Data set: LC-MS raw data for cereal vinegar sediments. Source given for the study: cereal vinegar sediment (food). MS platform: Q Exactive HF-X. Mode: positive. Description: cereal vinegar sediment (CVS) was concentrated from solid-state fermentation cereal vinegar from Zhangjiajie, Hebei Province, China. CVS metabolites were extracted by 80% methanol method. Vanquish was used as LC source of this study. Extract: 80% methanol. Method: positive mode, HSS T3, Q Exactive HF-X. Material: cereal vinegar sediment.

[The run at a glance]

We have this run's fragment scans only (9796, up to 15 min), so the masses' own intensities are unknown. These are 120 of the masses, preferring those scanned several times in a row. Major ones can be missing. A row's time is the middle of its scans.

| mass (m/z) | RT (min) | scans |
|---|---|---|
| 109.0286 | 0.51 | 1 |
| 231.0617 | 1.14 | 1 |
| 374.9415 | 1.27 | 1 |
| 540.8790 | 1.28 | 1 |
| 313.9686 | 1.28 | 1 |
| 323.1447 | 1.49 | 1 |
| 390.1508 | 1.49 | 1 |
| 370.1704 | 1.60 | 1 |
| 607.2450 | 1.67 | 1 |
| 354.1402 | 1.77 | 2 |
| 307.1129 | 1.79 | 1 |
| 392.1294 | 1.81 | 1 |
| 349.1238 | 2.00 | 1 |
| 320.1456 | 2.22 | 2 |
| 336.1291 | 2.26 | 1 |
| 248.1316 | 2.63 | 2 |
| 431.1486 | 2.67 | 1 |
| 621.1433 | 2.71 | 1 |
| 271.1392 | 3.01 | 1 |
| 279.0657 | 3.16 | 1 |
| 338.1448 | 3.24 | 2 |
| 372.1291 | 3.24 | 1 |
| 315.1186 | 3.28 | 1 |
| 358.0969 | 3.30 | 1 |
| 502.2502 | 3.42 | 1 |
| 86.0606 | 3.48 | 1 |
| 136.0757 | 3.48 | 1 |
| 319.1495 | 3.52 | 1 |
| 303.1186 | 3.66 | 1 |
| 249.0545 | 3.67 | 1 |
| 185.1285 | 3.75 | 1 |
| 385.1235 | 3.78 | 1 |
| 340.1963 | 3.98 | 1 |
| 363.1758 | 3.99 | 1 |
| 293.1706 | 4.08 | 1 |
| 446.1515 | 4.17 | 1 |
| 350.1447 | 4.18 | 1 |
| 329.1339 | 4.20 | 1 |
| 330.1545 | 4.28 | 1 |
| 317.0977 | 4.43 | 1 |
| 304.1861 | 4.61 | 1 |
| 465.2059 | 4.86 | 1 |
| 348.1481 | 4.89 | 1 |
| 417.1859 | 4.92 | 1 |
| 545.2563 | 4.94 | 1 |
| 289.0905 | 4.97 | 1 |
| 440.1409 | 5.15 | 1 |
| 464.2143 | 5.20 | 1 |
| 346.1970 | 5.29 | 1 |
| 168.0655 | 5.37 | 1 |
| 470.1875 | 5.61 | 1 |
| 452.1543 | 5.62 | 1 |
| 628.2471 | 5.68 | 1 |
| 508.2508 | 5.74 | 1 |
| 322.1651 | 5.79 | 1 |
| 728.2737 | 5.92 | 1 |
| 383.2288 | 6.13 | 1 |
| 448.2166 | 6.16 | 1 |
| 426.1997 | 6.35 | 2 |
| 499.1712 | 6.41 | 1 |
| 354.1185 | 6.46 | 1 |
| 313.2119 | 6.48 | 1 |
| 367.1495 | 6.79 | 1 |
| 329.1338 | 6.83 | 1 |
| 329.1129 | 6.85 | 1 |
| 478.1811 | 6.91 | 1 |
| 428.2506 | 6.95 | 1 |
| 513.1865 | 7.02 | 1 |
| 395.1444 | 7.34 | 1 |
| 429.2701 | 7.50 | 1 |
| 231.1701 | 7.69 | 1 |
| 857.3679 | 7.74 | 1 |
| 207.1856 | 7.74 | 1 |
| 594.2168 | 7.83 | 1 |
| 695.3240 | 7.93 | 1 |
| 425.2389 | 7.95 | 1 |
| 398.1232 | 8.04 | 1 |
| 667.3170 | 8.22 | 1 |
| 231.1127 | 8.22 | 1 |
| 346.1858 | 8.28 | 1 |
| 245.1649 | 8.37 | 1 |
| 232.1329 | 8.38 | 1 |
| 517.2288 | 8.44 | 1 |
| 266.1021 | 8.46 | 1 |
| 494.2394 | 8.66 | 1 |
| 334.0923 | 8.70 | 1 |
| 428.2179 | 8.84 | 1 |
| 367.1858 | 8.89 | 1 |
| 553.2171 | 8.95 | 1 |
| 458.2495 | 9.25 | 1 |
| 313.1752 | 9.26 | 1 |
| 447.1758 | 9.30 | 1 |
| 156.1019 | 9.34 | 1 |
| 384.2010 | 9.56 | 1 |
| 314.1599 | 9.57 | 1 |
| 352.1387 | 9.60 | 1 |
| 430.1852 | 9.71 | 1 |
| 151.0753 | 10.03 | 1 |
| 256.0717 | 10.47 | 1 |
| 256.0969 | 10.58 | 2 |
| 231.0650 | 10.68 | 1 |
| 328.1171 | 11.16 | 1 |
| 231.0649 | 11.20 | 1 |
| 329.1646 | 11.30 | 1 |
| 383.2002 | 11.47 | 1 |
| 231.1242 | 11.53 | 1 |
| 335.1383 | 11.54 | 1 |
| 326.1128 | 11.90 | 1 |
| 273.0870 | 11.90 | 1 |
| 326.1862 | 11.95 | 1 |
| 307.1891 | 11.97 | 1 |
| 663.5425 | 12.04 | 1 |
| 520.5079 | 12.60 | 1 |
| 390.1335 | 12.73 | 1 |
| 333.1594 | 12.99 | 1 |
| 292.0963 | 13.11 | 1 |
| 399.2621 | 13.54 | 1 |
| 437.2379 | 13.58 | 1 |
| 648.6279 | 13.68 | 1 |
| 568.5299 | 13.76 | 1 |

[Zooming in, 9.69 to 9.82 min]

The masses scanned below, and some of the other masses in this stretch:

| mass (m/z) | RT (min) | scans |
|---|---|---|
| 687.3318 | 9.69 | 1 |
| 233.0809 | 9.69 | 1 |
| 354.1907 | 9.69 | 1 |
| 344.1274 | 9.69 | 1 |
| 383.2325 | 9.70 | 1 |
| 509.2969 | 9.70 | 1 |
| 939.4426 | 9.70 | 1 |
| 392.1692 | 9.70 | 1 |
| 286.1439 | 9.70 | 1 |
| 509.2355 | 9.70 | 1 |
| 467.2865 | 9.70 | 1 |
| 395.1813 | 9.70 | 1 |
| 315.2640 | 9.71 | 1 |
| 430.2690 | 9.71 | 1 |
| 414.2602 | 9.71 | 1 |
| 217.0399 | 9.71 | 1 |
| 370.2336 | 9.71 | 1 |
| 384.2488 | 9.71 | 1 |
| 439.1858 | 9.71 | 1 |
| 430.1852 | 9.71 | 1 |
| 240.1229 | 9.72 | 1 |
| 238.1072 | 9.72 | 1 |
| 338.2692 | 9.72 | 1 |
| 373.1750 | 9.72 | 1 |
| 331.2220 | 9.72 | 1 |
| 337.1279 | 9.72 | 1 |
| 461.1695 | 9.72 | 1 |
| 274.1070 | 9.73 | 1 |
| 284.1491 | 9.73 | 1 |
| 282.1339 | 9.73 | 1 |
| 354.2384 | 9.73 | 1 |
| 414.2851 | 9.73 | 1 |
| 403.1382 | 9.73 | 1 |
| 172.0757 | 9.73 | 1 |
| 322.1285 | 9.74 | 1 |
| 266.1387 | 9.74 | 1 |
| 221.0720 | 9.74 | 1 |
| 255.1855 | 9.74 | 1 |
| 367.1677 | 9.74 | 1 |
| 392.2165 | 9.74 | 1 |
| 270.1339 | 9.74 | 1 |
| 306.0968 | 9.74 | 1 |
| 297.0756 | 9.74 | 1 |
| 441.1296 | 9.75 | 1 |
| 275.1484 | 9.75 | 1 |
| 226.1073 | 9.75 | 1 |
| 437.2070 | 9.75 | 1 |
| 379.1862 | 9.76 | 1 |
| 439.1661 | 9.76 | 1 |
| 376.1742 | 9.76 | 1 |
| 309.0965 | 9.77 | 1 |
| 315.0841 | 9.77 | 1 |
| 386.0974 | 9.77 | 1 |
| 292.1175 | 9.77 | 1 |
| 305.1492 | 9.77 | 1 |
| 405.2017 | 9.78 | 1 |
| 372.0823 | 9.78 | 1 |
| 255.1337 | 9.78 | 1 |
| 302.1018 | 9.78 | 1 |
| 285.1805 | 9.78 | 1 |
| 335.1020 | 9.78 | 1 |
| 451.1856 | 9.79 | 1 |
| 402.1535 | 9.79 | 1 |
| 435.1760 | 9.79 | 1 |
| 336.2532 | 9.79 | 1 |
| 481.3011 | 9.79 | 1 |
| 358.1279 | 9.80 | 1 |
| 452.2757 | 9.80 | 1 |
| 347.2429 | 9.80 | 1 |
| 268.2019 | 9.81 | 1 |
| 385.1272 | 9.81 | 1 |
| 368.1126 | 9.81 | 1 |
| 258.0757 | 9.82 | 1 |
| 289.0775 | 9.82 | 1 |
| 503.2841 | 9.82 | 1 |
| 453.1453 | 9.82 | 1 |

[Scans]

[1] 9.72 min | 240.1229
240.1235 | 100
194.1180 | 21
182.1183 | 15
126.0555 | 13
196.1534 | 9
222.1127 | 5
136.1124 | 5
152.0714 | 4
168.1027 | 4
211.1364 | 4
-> Likely formula C12H17NO4 ([M+H]+, ion C12H18NO4+). Likely class: Carboxylic acids and derivatives.
Peaks:
- 240.1235 = C12H18NO4+ (precursor)
- 222.1127 = C12H16NO3+ loss of H2O
- 194.1180 = C11H16NO2+ loss of CH2O2
- 182.1183 = C10H16NO2+ loss of C2H2O2
- 168.1027 = C9H14NO2+ loss of C3H4O2
- 152.0714 = C8H10NO2+ loss of C4H8O2
- 136.1124 = C9H14N+
- 126.0555 = C6H8NO2+

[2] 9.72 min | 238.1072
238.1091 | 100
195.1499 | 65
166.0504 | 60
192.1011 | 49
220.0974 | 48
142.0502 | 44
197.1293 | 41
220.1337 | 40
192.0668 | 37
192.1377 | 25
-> Ion formula probably C12H16NO4+.
Peaks:
- 238.1091 = C12H16NO4+ (precursor)
- 220.0974 = C12H14NO3+ loss of H2O
- 192.0668 = C10H10NO3+ loss of C2H6O
- 166.0504 = C8H8NO3+ loss of C4H8O
- 142.0502 = C6H8NO3+ loss of C6H8O

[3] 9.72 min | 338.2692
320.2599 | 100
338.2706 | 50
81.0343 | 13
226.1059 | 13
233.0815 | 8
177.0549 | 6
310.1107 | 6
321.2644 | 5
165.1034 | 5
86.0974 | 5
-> Likely formula C20H35NO3 ([M+H]+, ion C20H36NO3+).
Peaks:
- 338.2706 = C20H36NO3+ (precursor)
- 320.2599 = C20H34NO2+ loss of H2O
- 86.0974 = C5H12N+
- 81.0343 = C5H5O+

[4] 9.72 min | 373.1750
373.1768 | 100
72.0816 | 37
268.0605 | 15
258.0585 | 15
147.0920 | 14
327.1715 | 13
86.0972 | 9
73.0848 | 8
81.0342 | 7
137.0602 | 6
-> Ion formula probably C20H25N2O5+.
Peaks:
- 373.1768 = C20H25N2O5+ (precursor)
- 327.1715 = C19H23N2O3+ loss of CH2O2
- 147.0920 = C9H11N2+
- 137.0602 = C8H9O2+
- 86.0972 = C5H12N+
- 81.0342 = C5H5O+
- 72.0816 = C4H10N+

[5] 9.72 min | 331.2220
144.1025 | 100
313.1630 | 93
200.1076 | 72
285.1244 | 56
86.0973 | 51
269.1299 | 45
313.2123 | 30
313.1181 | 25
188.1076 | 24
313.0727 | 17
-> Neutral losses: H2O to 313.2123. Small ions: 144.1025 C7H14NO2+, 86.0973 C5H12N+. Formula: undetermined. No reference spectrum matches.

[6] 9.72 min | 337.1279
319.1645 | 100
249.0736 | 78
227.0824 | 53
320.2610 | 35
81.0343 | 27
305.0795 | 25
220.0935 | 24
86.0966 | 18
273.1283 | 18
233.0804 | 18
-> Small ions: 86.0966 C5H12N+, 81.0343 C5H5O+. Formula: undetermined. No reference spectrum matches.

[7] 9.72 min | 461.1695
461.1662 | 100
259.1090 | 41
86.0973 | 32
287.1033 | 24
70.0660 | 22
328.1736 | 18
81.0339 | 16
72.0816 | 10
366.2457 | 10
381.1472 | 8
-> Small ions: 86.0973 C5H12N+, 81.0339 C5H5O+, 72.0816 C4H10N+, 70.0660 C4H8N+. Candidate ion formulas, none certain: C18H29N4O8S+, score 0.13. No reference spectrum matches.

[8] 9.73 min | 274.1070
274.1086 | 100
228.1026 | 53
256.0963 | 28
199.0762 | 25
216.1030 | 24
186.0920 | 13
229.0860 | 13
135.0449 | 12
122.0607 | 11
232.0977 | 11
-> The ion is C15H16NO4+.
Peaks:
- 274.1086 = C15H16NO4+ (precursor)
- 232.0977 = C13H14NO3+ loss of C2H2O
- 229.0860 = C14H13O3+ loss of CH3NO
- 228.1026 = C14H14NO2+ loss of CH2O2
- 216.1030 = C13H14NO2+ loss of C2H2O2
- 199.0762 = C13H11O2+ loss of C2H5NO2
- 186.0920 = C12H12NO+ loss of C3H4O3
- 135.0449 = C8H7O2+
- 122.0607 = C7H8NO+

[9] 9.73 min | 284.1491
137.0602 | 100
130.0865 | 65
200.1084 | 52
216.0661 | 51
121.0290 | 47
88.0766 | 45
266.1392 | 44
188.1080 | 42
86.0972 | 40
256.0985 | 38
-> Likely formula C14H21NO5 ([M+H]+, ion C14H22NO5+).
Peaks:
- 266.1392 = C14H20NO4+ loss of H2O
- 200.1084 = C13H14NO+
- 188.1080 = C12H14NO+
- 137.0602 = C8H9O2+
- 130.0865 = C6H12NO2+
- 121.0290 = C7H5O2+
- 88.0766 = C4H10NO+
- 86.0972 = C5H12N+
Ranked candidates for C14H21NO5 [M+H]+:
- 0.05 CC(C)(CO)C(O)C(=O)NCCc1ccc(O)c(O)c1 (in silico)
- 0.05 CC(C)CC(NCC(O)c1ccc(O)c(O)c1)C(=O)O (in silico)
- 0.90 none of these

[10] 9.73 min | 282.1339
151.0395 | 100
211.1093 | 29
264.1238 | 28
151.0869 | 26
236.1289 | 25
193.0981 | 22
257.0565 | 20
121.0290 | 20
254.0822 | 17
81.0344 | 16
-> Likely formula C14H19NO5 ([M+H]+, ion C14H20NO5+). Likely class: Carboxylic acids and derivatives.
Peaks:
- 264.1238 = C14H18NO4+ loss of H2O
- 236.1289 = C13H18NO3+ loss of CH2O2
- 151.0395 = C8H7O3+
- 121.0290 = C7H5O2+
- 81.0344 = C5H5O+

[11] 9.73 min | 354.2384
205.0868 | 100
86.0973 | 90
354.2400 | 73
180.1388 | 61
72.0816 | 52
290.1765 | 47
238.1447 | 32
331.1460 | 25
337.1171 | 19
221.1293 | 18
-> Ion formula probably C18H32N3O4+. Another ion of the same compound would help confirm this.
Peaks:
- 354.2400 = C18H32N3O4+ (precursor)
- 290.1765 = C17H24NO3+
- 238.1447 = C13H20NO3+
- 221.1293 = C12H17N2O2+
- 180.1388 = C11H18NO+
- 86.0973 = C5H12N+
- 72.0816 = C4H10N+

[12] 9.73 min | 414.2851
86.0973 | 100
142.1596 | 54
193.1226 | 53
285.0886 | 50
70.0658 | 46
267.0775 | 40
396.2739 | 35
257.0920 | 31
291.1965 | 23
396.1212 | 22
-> Ion formula probably C22H40NO6+.
Peaks:
- 193.1226 = C12H17O2+
- 142.1596 = C9H20N+
- 86.0973 = C5H12N+
- 70.0658 = C4H8N+

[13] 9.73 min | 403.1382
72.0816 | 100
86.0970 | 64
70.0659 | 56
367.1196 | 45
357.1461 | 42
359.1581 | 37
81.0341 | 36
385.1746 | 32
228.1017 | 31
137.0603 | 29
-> Neutral losses: 2 H2O to 367.1196. Small ions: 86.0970 C5H12N+, 81.0341 C5H5O+, 72.0816 C4H10N+, 70.0659 C4H8N+. Formula: undetermined. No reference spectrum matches.

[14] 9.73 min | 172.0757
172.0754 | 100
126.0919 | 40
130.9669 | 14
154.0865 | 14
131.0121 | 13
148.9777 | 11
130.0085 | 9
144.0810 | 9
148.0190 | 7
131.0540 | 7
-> Ion formula probably C11H10NO+. The call may need more than this one scan.

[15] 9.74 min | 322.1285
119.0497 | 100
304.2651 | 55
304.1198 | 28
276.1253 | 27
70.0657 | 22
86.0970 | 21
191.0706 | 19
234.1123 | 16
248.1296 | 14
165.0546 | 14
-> Likely formula C16H19NO6 ([M+H]+, ion C16H20NO6+).
Peaks:
- 304.1198 = C16H18NO5+ loss of H2O
- 276.1253 = C15H18NO4+ loss of CH2O2
- 248.1296 = C14H18NO3+ loss of C2H2O3
- 191.0706 = C11H11O3+
- 165.0546 = C9H9O3+
- 119.0497 = C8H7O+
- 86.0970 = C5H12N+
- 70.0657 = C4H8N+

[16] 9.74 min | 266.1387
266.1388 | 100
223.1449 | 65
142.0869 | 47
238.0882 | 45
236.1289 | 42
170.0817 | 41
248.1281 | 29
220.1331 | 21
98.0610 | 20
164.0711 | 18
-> The ion is C14H20NO4+.
Peaks:
- 266.1388 = C14H20NO4+ (precursor)
- 236.1289 = C13H18NO3+ loss of CH2O
- 170.0817 = C8H12NO3+ loss of C6H8O
- 164.0711 = C9H10NO2+
- 142.0869 = C7H12NO2+
- 98.0610 = C5H8NO+

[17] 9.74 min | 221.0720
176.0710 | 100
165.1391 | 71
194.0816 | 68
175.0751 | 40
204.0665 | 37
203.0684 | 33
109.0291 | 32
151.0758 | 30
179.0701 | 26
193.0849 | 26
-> Formula: undetermined. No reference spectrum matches.

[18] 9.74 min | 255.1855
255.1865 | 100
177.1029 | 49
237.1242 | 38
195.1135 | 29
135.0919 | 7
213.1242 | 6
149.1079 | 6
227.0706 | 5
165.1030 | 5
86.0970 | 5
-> Small ions: 149.1079 C9H13N2+, 135.0919 C8H11N2+, 86.0970 C5H12N+. Formula: undetermined. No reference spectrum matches.

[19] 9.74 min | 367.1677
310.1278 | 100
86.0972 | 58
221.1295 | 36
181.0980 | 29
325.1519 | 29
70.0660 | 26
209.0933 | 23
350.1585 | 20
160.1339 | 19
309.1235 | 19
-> Small ions: 160.1339 C8H18NO2+, 86.0972 C5H12N+, 70.0660 C4H8N+. Formula: undetermined. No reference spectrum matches.

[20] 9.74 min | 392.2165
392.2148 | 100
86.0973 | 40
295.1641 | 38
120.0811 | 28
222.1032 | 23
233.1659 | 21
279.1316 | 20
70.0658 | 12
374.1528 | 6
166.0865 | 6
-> Small ions: 120.0811 C8H10N+, 86.0973 C5H12N+, 70.0658 C4H8N+. Formula: undetermined. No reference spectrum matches.

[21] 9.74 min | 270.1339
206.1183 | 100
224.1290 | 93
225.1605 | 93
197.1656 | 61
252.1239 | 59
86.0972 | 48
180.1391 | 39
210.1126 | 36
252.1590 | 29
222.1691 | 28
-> Neutral losses: H2O to 252.1239, CH2O2 to 224.1290, CH2O2 + H2O to 206.1183. Small ions: 86.0972 C5H12N+. Formula: undetermined. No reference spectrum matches.

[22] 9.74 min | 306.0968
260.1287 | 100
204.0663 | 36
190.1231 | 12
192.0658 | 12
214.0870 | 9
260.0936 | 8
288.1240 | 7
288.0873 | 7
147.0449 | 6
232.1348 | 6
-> The ion is C15H16NO6+. Some main peaks are unassigned, so the spectrum may be mixed.

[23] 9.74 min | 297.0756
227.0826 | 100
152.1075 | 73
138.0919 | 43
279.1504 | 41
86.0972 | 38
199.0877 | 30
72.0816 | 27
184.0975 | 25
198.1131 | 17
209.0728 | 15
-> Small ions: 152.1075 C9H14NO+, 138.0919 C8H12NO+, 86.0972 C5H12N+, 72.0816 C4H10N+. Formula: undetermined. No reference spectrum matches.

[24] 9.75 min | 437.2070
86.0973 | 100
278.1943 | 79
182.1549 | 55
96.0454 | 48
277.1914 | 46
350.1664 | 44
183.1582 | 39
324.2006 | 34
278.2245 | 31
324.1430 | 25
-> Small ions: 96.0454 C5H6NO+, 86.0973 C5H12N+. Formula: undetermined. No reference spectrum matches.

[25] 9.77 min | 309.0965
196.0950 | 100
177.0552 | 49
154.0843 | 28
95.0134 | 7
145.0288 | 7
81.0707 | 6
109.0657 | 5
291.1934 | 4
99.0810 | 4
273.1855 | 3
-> Ion formula probably C15H17O7+. The call may need more than this one scan.

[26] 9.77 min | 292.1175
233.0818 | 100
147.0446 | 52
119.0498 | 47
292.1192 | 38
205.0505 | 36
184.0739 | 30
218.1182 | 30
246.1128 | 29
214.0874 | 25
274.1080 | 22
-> The ion is best explained as C15H18NO5+.
Peaks:
- 292.1192 = C15H18NO5+ (precursor)
- 274.1080 = C15H16NO4+ loss of H2O
- 246.1128 = C14H16NO3+ loss of CH2O2
- 233.0818 = C13H13O4+ loss of C2H5NO
- 218.1182 = C13H16NO2+ loss of C2H2O3
- 214.0874 = C13H12NO2+ loss of C2H6O3
- 205.0505 = C11H9O4+ loss of C4H9NO
- 147.0446 = C9H7O2+
- 119.0498 = C8H7O+

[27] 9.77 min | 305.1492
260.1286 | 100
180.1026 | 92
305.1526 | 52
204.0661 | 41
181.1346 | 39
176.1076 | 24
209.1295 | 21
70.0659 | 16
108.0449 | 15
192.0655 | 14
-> Formula only (level 4): ion C16H21N2O4+; adduct uncertain.
Peaks:
- 305.1526 = C16H21N2O4+ (precursor)
- 260.1286 = C15H18NO3+ loss of CH3NO
- 209.1295 = C11H17N2O2+ loss of C5H4O2
- 204.0661 = C11H10NO3+
- 192.0655 = C10H10NO3+
- 181.1346 = C10H17N2O+
- 180.1026 = C10H14NO2+
- 176.1076 = C11H14NO+
- 108.0449 = C6H6NO+
- 70.0659 = C4H8N+

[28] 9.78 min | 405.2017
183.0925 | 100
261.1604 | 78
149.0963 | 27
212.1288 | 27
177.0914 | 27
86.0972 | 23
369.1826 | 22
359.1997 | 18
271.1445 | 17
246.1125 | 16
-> The ion is C21H29N2O6+.
Peaks:
- 369.1826 = C21H25N2O4+ loss of 2 H2O
- 271.1445 = C16H19N2O2+
- 261.1604 = C15H21N2O2+
- 212.1288 = C11H18NO3+
- 183.0925 = C12H11N2+
- 177.0914 = C11H13O2+
- 149.0963 = C10H13O+
- 86.0972 = C5H12N+

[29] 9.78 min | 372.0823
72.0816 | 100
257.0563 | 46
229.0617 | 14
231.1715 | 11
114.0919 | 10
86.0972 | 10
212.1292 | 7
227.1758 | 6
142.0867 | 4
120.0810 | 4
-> Candidate ion formulas, none certain: C17H14N3O7+, score 0.64. The first would be C17H13N3O7 as [M+H]+. If C17H14N3O7+: fragment formulas: 257.0563 C13H9N2O4+, 229.0617 C12H9N2O3+. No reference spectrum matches.

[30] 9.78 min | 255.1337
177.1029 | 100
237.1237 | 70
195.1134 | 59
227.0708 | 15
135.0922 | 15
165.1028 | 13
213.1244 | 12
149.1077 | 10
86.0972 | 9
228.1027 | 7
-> Likely formula C12H18N2O4 ([M+H]+, ion C12H19N2O4+).
Peaks:
- 237.1237 = C12H17N2O3+ loss of H2O
- 213.1244 = C10H17N2O3+ loss of C2H2O
- 195.1134 = C10H15N2O2+ loss of C2H4O2
- 177.1029 = C10H13N2O+ loss of C2H6O3
- 165.1028 = C9H13N2O+ loss of C3H6O3
- 149.1077 = C9H13N2+
- 135.0922 = C8H11N2+
- 86.0972 = C5H12N+

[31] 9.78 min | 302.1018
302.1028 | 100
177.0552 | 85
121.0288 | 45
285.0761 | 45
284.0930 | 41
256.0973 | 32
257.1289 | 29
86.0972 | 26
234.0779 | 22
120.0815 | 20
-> Likely formula C16H15NO5 ([M+H]+, ion C16H16NO5+).
Peaks:
- 302.1028 = C16H16NO5+ (precursor)
- 285.0761 = C16H13O5+ loss of NH3
- 284.0930 = C16H14NO4+ loss of H2O
- 256.0973 = C15H14NO3+ loss of CH2O2
- 234.0779 = C12H12NO4+ loss of C4H4O
- 177.0552 = C10H9O3+
- 121.0288 = C7H5O2+
- 120.0815 = C8H10N+

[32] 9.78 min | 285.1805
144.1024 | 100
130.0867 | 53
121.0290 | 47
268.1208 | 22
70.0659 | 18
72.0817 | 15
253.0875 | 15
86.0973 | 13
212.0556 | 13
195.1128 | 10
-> Ion formula probably C14H25N2O4+.
Peaks:
- 195.1128 = C10H15N2O2+ loss of C4H10O2
- 144.1024 = C7H14NO2+
- 130.0867 = C6H12NO2+
- 121.0290 = C7H5O2+
- 86.0973 = C5H12N+
- 72.0817 = C4H10N+
- 70.0659 = C4H8N+

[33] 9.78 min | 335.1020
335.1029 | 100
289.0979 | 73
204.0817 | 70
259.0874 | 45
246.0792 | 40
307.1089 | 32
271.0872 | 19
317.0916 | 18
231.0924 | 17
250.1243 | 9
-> Likely formula C19H14N2O4 ([M+H]+, ion C19H15N2O4+).
Peaks:
- 335.1029 = C19H15N2O4+ (precursor)
- 307.1089 = C18H15N2O3+ loss of CO
- 289.0979 = C18H13N2O2+ loss of CH2O2
- 271.0872 = C18H11N2O+ loss of CH2O2 + H2O
- 259.0874 = C17H11N2O+ loss of C2H4O3
- 246.0792 = C16H10N2O+•
- 231.0924 = C16H11N2+
- 204.0817 = C15H10N+

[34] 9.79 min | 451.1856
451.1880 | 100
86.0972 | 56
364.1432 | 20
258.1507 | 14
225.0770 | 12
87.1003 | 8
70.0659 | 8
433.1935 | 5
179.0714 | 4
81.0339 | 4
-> Candidate ion formulas, none certain: C25H27N2O6+, score 0.54. The first would be C25H26N2O6 as [M+H]+. If C25H27N2O6+: fragments: 258.1507 C16H20NO2+, 225.0770 C11H13O5+, 179.0714 C10H11O3+, 86.0972 C5H12N+, 81.0339 C5H5O+, 70.0659 C4H8N+. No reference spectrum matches.

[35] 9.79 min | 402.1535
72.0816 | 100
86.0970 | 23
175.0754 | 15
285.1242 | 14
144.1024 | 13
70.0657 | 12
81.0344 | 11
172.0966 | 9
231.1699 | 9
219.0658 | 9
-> Small ions: 144.1024 C7H14NO2+, 86.0970 C5H12N+, 81.0344 C5H5O+, 72.0816 C4H10N+, 70.0657 C4H8N+. Formula: undetermined. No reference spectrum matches.

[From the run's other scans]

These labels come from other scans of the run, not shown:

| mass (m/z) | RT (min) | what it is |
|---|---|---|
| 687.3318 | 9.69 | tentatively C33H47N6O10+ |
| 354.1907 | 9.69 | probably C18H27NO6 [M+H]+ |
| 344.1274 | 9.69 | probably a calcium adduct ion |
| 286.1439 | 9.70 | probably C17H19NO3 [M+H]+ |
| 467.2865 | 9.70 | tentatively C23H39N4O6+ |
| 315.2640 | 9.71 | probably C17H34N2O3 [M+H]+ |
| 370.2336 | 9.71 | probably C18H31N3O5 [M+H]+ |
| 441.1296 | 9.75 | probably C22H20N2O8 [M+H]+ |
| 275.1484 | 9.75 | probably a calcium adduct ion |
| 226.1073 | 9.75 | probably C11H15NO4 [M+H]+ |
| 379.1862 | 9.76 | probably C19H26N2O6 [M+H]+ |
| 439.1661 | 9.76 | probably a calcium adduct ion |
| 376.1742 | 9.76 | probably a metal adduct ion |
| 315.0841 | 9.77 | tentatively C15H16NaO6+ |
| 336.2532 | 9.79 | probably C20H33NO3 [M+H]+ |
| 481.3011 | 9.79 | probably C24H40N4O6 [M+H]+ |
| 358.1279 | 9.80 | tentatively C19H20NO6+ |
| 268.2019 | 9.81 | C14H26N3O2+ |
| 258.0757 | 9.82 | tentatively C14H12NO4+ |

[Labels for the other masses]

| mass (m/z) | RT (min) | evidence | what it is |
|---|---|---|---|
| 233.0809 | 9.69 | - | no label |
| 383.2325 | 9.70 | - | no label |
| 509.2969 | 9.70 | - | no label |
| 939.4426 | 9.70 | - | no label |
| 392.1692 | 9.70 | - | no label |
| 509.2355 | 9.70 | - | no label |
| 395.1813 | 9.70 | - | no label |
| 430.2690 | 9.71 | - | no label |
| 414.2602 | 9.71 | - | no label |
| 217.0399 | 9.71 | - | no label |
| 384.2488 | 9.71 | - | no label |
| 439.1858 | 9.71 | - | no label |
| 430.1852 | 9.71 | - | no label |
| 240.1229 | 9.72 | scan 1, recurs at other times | probably C12H17NO4 [M+H]+ (perhaps background, or a peak's tail) |
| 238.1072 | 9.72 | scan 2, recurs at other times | tentatively C12H16NO4+ (perhaps background, or a peak's tail) |
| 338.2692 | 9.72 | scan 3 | probably C20H35NO3 [M+H]+ |
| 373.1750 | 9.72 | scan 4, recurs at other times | tentatively C20H25N2O5+ (perhaps background, or a peak's tail) |
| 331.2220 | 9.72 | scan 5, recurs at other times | no label (perhaps background, or a peak's tail) |
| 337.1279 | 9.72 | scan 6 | no label |
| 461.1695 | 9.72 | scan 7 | no label |
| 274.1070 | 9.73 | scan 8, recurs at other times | C15H16NO4+ (perhaps background, or a peak's tail) |
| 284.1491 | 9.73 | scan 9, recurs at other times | probably C14H21NO5 [M+H]+ (perhaps background, or a peak's tail) |
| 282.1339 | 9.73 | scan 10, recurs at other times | probably C14H19NO5 [M+H]+ (perhaps background, or a peak's tail) |
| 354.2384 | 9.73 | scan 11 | tentatively C18H32N3O4+ |
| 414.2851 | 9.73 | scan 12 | tentatively C22H40NO6+ |
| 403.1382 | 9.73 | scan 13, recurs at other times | no label (perhaps background, or a peak's tail) |
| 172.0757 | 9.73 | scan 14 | tentatively C11H10NO+ |
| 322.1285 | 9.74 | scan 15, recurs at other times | probably C16H19NO6 [M+H]+ (perhaps background, or a peak's tail) |
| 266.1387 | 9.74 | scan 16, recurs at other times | C14H20NO4+ (perhaps background, or a peak's tail) |
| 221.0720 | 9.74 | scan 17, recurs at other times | no label (perhaps background, or a peak's tail) |
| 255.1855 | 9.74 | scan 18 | no label |
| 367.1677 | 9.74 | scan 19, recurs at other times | no label (perhaps background, or a peak's tail) |
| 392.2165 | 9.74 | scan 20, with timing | probably [M+Na]+ of the molecule that gives 370.2336 (C18H31N3O5) |
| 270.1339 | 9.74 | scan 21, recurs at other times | no label (perhaps background, or a peak's tail) |
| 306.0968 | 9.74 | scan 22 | probably C15H16NO6+ (the spectrum may be mixed) |
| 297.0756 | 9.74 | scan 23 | no label |
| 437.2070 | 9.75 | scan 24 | no label |
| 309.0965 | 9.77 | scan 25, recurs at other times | tentatively C15H17O7+ (perhaps background, or a peak's tail) |
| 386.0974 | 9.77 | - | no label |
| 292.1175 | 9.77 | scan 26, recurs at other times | C15H18NO5+ (perhaps background, or a peak's tail) |
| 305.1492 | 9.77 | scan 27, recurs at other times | C16H21N2O4+ (perhaps background, or a peak's tail) |
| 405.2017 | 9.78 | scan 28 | C21H29N2O6+ |
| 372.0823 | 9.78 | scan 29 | no label |
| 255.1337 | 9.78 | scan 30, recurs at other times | probably C12H18N2O4 [M+H]+ (perhaps background, or a peak's tail) |
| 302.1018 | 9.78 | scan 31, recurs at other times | probably C16H15NO5 [M+H]+ (perhaps background, or a peak's tail) |
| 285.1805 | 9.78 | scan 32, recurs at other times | tentatively C14H25N2O4+ (perhaps background, or a peak's tail) |
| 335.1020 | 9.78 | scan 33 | probably C19H14N2O4 [M+H]+ |
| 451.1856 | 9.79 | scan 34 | no label |
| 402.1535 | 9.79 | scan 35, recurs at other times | no label (perhaps background, or a peak's tail) |
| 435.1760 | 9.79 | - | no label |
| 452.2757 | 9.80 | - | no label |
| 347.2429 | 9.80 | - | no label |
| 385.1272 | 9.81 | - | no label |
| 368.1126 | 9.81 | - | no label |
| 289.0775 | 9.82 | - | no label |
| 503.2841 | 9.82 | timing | probably [M+Na]+ of the molecule that gives 481.3011 (C24H40N4O6) |
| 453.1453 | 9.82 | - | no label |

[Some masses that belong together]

- At 9.71 min, 2 masses probably come from one molecule, C18H31N3O5: 370.2336 [M+H]+ and 392.2165 [M+Na]+.
- At 9.79 min, 2 masses probably come from one molecule, C24H40N4O6: 481.3011 [M+H]+ and 503.2841 [M+Na]+.